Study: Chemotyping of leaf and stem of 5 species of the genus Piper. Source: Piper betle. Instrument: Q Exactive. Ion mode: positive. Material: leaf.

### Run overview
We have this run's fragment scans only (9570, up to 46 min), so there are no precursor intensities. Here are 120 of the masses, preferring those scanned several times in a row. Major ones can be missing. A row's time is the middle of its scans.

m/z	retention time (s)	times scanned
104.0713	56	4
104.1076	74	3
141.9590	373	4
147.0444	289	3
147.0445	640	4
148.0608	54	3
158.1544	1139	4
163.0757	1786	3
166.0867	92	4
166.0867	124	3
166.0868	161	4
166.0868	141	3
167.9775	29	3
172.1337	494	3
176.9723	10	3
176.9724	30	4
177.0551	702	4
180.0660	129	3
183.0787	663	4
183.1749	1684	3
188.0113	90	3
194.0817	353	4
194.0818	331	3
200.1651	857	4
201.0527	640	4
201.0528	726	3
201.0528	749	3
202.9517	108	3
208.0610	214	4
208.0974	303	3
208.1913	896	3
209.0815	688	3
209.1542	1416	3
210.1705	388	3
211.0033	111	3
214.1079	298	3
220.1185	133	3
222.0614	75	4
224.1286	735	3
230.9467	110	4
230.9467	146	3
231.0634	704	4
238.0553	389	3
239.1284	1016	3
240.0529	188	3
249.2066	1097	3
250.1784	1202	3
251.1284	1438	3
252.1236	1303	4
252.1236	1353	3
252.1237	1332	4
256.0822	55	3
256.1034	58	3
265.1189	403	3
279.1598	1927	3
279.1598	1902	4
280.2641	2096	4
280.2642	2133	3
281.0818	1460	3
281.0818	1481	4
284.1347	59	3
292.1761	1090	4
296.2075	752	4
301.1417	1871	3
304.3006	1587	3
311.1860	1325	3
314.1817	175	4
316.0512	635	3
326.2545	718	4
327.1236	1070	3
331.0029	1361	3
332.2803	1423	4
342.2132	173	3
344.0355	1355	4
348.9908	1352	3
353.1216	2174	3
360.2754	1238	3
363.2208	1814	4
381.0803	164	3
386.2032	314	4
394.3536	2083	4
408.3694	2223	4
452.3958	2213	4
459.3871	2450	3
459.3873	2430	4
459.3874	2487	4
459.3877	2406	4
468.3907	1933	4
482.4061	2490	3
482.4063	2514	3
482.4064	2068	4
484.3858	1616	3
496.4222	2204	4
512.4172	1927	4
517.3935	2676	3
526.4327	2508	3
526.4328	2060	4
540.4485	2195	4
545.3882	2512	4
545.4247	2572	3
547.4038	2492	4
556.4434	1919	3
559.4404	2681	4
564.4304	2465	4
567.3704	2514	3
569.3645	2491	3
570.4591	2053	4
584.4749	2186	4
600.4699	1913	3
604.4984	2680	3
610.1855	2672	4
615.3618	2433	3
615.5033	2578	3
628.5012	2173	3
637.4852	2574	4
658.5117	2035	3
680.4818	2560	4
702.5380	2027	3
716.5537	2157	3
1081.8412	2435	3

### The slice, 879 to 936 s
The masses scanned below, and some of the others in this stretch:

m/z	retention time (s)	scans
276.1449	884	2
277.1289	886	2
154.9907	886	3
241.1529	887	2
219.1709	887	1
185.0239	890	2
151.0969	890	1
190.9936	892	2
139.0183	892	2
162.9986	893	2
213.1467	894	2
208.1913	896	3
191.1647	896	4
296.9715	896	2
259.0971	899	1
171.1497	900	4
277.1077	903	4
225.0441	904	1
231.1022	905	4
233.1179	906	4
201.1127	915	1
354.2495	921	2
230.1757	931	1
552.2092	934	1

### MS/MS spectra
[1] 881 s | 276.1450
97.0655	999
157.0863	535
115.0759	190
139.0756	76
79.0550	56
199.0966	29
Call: Likely formula C12H18O6 ([M+NH4]+, ion C12H22NO6+). Class: Carboxylic acids and derivatives.
Peak formulas, by exact mass: 79.0550: C6H7+; 97.0655: C6H9O+; 115.0759: C6H11O2+; 139.0756: C8H11O2+; 157.0863: C8H13O3+

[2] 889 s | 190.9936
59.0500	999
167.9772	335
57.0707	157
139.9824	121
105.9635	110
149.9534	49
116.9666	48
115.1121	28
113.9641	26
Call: Reads as inorganic or metal-containing ion. This scan alone may not settle the call.

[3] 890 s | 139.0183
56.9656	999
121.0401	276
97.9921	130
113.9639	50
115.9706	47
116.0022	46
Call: Likely calcium adduct ion: CaC4H7N2O+.

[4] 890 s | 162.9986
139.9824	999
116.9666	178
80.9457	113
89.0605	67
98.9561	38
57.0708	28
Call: Reads as inorganic or metal-containing ion.

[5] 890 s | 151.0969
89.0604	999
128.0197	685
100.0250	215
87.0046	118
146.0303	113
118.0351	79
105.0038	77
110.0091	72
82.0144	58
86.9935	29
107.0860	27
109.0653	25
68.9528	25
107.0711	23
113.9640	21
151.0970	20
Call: [M+H]+ of C6H14O4, probably Triethylene glycol, OCCOCCOCCO. Much of the strong signal is not assigned to this ion.

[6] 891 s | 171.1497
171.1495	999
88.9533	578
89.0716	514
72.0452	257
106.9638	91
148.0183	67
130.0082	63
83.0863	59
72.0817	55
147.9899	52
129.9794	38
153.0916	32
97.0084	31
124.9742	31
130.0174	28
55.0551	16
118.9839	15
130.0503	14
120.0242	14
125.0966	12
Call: The ion is C9H19N2O+.
Peak formulas, by exact mass: 72.0452: C3H6NO+; 72.0817: C4H10N+; 83.0863: C6H11+; 89.0716: C3H9N2O+; 171.1495: C9H19N2O+ (precursor)

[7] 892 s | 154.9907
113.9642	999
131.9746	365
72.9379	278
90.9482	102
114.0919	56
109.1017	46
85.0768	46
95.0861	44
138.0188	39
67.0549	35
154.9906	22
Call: Reads as inorganic or metal-containing ion.

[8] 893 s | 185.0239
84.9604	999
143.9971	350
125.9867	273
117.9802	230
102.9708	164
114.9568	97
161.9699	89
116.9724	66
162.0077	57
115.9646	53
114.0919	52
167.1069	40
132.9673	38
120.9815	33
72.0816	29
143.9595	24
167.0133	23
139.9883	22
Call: Reads as inorganic or metal-containing ion.

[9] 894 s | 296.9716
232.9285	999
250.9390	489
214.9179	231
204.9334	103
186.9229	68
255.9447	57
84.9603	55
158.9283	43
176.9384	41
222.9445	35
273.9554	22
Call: Reads as inorganic or metal-containing ion.

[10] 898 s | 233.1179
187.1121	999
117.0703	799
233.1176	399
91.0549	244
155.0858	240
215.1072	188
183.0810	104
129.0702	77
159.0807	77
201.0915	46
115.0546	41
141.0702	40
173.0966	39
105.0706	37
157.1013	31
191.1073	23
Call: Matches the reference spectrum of Dihydrokavain. Formula C14H16O3, ion [M+H]+, structure COC1=CC(=O)OC(CCc2ccccc2)C1. No standard was run, so an isomer is possible.
Peak formulas, by exact mass: 91.0549: C7H7+ benzyl/tropylium; 105.0706: C8H9+; 115.0546: C9H7+; 117.0703: C9H9+; 129.0702: C10H9+; 141.0702: C11H9+; 155.0858: C12H11+; 157.1013: C12H13+; 159.0807: C11H11O+; 173.0966: C12H13O+; 183.0810: C13H11O+; 187.1121: C13H15O+; 191.1073: C12H15O2+; 201.0915: C13H13O2+; 215.1072: C14H15O2+; 233.1176: C14H17O3+ (precursor)

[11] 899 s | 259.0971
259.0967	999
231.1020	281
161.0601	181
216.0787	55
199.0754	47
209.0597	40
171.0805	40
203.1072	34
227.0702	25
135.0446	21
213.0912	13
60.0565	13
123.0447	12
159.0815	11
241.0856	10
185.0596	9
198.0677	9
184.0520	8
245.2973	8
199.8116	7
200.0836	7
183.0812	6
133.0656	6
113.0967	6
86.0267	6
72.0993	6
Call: [M+H]+, C15H14O4, COc1ccc(C=Cc2cc(OC)cc(=O)o2)cc1, Yangonin [level 2].
Peak formulas, by exact mass: 123.0447: C7H7O2+; 133.0656: C9H9O+; 135.0446: C8H7O2+; 159.0815: C11H11O+; 161.0601: C10H9O2+; 171.0805: C12H11O+; 183.0812: C13H11O+; 185.0596: C12H9O2+; 199.0754: C13H11O2+; 203.1072: C13H15O2+; 209.0597: C14H9O2+; 213.0912: C14H13O2+; 216.0787: C13H12O3+•; 227.0702: C14H11O3+; 231.1020: C14H15O3+; 241.0856: C15H13O3+; 259.0967: C15H15O4+ (precursor)

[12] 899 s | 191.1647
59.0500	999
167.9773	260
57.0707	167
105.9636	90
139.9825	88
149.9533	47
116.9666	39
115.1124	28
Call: Likely formula C10H22O3 ([M+H]+, ion C10H23O3+). Class: Organooxygen compounds.
Candidates for C10H22O3 [M+H]+, with the chance of each: 1-(1-butoxypropan-2-yloxy)propan-2-ol, CCCCOCC(C)OCC(C)O, p=0.21; 3-(3-butoxypropoxy)propan-1-ol, CCCCOCCCOCCCO (in silico), p=0.05; 2-(2-butoxypropoxy)propan-1-ol, CCCCOC(C)COC(C)CO, p=0.04; other, p=0.70
Peak formulas, by exact mass: 57.0707: C4H9+; 59.0500: C3H7O+

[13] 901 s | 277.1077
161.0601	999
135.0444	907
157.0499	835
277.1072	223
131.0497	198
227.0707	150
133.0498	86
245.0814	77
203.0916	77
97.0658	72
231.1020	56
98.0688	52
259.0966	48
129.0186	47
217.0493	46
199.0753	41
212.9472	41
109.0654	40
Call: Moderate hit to 7,8-dihydromethysticin, COC1=CC(=O)OC(CCc2ccc3c(c2)OCO3)C1; C15H16O5 as [M+H]+. The formula is firmer than the structure.
Peak formulas, by exact mass: 109.0654: C7H9O+; 131.0497: C9H7O+; 135.0444: C8H7O2+; 161.0601: C10H9O2+; 199.0753: C13H11O2+; 217.0493: C12H9O4+; 227.0707: C14H11O3+; 231.1020: C14H15O3+; 245.0814: C14H13O4+; 259.0966: C15H15O4+; 277.1072: C15H17O5+ (precursor)

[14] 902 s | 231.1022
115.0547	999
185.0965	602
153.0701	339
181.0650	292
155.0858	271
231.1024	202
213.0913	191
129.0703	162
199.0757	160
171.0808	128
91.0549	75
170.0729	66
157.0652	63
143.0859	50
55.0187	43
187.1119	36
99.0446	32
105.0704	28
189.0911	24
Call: Putatively Kawain (C14H14O3, [M+H]+): C(=CC1CC(OC)=CC(=O)O1)c1ccccc1.
Peak formulas, by exact mass: 55.0187: C3H3O+; 91.0549: C7H7+ benzyl/tropylium; 99.0446: C5H7O2+; 115.0547: C9H7+; 129.0703: C10H9+; 143.0859: C11H11+; 153.0701: C12H9+; 155.0858: C12H11+; 157.0652: C11H9O+; 171.0808: C12H11O+; 181.0650: C13H9O+; 185.0965: C13H13O+; 187.1119: C13H15O+; 189.0911: C12H13O2+; 199.0757: C13H11O2+; 213.0913: C14H13O2+; 231.1024: C14H15O3+ (precursor)

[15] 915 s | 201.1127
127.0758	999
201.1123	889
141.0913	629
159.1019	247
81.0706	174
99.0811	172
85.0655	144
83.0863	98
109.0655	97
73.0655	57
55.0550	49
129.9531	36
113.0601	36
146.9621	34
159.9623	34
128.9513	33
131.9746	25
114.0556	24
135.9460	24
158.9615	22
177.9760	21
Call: The ion is C10H17O4+.
Peak formulas, by exact mass: 55.0550: C4H7+; 73.0655: C4H9O+; 81.0706: C6H9+; 83.0863: C6H11+; 85.0655: C5H9O+; 99.0811: C6H11O+; 109.0655: C7H9O+; 127.0758: C7H11O2+; 141.0913: C8H13O2+; 159.1019: C8H15O3+; 201.1123: C10H17O4+ (precursor)

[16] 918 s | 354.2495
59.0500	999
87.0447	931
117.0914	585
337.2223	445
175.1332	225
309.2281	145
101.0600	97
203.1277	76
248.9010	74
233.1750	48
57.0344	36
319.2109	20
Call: Likely formula C16H32O7 ([M+NH4]+, ion C16H36NO7+).
Candidates for C16H32O7 [M+NH4]+, with the chance of each: CC(O)COC(C)COC(C)COC(C)COC(C)COC=O (in silico), p=0.11; CC(COC(C)COC(C)COC(C)COC(C)CO)OC=O (in silico), p=0.05; other, p=0.84
Peak formulas, by exact mass: 59.0500: C3H7O+; 87.0447: C4H7O2+; 101.0600: C5H9O2+; 117.0914: C6H13O2+; 175.1332: C9H19O3+; 233.1750: C12H25O4+; 309.2281: C15H33O6+; 337.2223: C16H33O7+

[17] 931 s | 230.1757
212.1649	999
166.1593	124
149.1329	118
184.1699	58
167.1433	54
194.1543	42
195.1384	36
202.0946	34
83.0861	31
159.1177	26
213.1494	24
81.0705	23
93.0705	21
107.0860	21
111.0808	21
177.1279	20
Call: Likely formula C12H23NO3 ([M+H]+, ion C12H24NO3+). Class: Fatty Acyls.
Candidates for C12H23NO3 [M+H]+, with the chance of each: 12-amino-12-oxododecanoic acid, NC(=O)CCCCCCCCCCC(=O)O (in silico), p=0.21; other, p=0.79
Peak formulas, by exact mass: 149.1329: C11H17+; 166.1593: C11H20N+; 167.1433: C11H19O+; 184.1699: C11H22NO+; 194.1543: C12H20NO+; 212.1649: C12H22NO2+

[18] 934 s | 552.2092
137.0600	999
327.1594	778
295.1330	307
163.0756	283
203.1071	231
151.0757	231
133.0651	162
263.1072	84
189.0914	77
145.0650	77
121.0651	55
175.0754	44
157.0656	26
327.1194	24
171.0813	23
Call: Best ion formula, uncertain: C26H34NO12+.
Peak formulas, by exact mass: 121.0651: C8H9O+; 133.0651: C9H9O+; 137.0600: C8H9O2+; 145.0650: C10H9O+; 151.0757: C9H11O2+; 163.0756: C10H11O2+; 175.0754: C11H11O2+; 189.0914: C12H13O2+; 203.1071: C13H15O2+; 263.1072: C18H15O2+; 295.1330: C19H19O3+; 327.1594: C20H23O4+

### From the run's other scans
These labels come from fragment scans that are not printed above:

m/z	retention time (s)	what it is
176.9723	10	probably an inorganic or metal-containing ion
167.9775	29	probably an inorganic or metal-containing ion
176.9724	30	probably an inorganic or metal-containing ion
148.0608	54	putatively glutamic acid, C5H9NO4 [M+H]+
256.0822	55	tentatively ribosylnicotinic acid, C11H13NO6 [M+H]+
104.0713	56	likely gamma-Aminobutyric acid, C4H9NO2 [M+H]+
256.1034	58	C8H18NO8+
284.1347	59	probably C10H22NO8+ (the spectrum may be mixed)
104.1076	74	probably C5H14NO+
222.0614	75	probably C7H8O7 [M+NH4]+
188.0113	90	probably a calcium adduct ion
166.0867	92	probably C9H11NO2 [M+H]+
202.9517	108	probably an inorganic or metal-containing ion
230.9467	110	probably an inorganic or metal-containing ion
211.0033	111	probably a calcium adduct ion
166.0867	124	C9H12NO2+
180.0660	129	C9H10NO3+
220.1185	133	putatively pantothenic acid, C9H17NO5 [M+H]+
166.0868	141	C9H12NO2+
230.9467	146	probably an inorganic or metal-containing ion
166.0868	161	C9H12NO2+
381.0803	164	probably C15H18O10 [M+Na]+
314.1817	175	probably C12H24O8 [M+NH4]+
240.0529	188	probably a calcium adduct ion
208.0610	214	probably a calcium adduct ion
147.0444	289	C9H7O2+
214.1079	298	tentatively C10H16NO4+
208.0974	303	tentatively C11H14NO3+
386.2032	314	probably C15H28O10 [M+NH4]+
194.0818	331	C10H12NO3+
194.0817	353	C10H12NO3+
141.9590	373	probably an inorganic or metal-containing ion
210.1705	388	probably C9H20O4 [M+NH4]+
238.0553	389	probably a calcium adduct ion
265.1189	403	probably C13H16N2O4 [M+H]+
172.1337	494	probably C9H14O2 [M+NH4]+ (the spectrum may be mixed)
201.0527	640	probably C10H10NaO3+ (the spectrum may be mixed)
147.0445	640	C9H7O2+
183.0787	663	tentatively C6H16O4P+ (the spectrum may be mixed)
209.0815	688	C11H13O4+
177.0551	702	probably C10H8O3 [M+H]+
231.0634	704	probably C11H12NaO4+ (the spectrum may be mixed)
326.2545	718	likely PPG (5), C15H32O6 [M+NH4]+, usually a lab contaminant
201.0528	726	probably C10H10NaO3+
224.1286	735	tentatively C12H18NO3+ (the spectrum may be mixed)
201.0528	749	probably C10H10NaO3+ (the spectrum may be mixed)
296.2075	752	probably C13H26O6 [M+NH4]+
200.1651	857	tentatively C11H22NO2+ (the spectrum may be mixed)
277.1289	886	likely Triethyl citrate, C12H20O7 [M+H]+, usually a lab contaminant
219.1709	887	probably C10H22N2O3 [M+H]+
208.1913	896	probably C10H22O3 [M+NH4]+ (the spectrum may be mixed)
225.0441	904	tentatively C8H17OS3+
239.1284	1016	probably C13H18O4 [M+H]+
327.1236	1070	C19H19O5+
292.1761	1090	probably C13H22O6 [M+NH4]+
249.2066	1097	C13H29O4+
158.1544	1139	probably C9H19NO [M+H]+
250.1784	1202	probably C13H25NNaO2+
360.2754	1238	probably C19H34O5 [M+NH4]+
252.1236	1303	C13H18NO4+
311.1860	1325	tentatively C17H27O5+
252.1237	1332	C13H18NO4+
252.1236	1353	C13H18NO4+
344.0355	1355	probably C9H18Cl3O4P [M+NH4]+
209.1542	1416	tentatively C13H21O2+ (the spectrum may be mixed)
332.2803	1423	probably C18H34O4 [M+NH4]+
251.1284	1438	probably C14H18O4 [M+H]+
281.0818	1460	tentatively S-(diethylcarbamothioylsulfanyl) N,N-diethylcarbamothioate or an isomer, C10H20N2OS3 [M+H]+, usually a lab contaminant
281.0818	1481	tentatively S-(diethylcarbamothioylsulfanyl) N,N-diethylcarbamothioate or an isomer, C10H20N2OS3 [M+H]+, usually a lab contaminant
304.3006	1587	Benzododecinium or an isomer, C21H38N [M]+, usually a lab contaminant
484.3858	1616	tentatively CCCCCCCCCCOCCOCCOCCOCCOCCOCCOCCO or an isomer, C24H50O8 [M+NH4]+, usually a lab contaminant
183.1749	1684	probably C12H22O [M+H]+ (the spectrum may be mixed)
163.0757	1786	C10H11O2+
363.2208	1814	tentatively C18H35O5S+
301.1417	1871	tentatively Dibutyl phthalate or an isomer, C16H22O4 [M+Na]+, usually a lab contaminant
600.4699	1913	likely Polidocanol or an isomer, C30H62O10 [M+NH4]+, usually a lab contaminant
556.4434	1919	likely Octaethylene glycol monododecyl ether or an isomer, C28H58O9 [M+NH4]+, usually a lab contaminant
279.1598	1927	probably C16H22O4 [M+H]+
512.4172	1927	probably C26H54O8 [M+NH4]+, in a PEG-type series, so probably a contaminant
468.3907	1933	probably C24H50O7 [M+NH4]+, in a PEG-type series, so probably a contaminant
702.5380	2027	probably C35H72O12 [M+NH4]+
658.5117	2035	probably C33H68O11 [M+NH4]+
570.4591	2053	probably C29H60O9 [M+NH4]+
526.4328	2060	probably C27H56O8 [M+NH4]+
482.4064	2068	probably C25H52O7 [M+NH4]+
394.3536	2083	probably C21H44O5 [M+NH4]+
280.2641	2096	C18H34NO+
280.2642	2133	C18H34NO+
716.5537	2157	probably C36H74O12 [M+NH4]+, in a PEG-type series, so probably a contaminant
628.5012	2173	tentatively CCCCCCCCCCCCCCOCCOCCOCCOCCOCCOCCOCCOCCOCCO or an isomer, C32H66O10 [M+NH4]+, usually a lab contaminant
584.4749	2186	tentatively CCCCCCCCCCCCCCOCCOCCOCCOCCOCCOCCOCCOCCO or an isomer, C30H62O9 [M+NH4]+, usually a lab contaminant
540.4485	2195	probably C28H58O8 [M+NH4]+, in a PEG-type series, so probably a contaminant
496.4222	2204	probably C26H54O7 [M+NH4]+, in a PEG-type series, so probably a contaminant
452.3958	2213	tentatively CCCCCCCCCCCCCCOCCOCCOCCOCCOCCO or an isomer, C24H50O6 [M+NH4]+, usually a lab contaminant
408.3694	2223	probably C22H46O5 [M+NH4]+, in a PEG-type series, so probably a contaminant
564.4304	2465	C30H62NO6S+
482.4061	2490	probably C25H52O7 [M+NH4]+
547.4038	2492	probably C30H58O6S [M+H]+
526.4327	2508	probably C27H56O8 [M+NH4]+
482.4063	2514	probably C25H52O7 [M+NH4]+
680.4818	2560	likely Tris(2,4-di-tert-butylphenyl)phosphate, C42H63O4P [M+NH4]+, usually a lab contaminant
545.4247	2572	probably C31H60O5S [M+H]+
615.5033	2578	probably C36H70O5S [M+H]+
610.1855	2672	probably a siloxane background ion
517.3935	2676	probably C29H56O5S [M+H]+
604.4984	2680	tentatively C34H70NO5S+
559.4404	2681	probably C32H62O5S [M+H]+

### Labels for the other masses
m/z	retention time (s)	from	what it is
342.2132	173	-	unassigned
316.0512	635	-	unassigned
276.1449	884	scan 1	probably C12H18O6 [M+NH4]+
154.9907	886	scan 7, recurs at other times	probably an inorganic or metal-containing ion (perhaps background, or a peak's tail)
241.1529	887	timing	probably [M+Na]+ of the molecule that gives 219.1709 (C10H22N2O3)
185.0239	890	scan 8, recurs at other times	probably an inorganic or metal-containing ion (perhaps background, or a peak's tail)
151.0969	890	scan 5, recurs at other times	likely Triethylene glycol, C6H14O4 [M+H]+ (the spectrum may be mixed), usually a lab contaminant (perhaps background, or a peak's tail)
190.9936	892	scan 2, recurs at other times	probably an inorganic or metal-containing ion (perhaps background, or a peak's tail)
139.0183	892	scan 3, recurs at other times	probably a calcium adduct ion (perhaps background, or a peak's tail)
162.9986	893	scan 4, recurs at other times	probably an inorganic or metal-containing ion (perhaps background, or a peak's tail)
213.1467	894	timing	probably [M+Na]+ of the molecule that gives 208.1913 (C10H22O3)
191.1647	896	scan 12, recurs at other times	probably C10H22O3 [M+H]+ (perhaps background, or a peak's tail)
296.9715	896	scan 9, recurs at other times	probably an inorganic or metal-containing ion (perhaps background, or a peak's tail)
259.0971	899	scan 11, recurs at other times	putatively Yangonin, C15H14O4 [M+H]+ (perhaps background, or a peak's tail)
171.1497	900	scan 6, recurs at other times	C9H19N2O+ (perhaps background, or a peak's tail)
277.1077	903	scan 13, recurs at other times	tentatively 7,8-dihydromethysticin or an isomer, C15H16O5 [M+H]+ (perhaps background, or a peak's tail)
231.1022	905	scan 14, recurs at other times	putatively Kawain, C14H14O3 [M+H]+ (perhaps background, or a peak's tail)
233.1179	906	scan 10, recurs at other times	putatively Dihydrokavain, C14H16O3 [M+H]+ (perhaps background, or a peak's tail)
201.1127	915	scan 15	C10H17O4+
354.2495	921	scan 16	probably C16H32O7 [M+NH4]+
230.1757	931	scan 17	probably C12H23NO3 [M+H]+
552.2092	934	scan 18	tentatively C26H34NO12+
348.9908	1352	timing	probably [M+Na]+ of the molecule that gives 344.0355 (C9H18Cl3O4P)
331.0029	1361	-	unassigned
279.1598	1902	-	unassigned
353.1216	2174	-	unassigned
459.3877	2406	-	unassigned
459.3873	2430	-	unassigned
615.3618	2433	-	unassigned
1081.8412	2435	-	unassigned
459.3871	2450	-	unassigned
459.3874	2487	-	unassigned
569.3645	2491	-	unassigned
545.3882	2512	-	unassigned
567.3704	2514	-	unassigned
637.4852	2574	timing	probably [M+Na]+ of the molecule that gives 615.5033 (C36H70O5S)

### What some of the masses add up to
- At 887 s, 2 masses probably come from one molecule, C10H22N2O3: 219.1709 [M+H]+ and 241.1529 [M+Na]+.
- At 896 s, 2 masses probably come from one molecule, C10H22O3: 208.1913 [M+NH4]+ and 213.1467 [M+Na]+.
- At 1355 s, 2 masses probably come from one molecule, C9H18Cl3O4P: 344.0355 [M+NH4]+ and 348.9908 [M+Na]+.
- At 2578 s, 2 masses probably come from one molecule, C36H70O5S: 615.5033 [M+H]+ and 637.4852 [M+Na]+.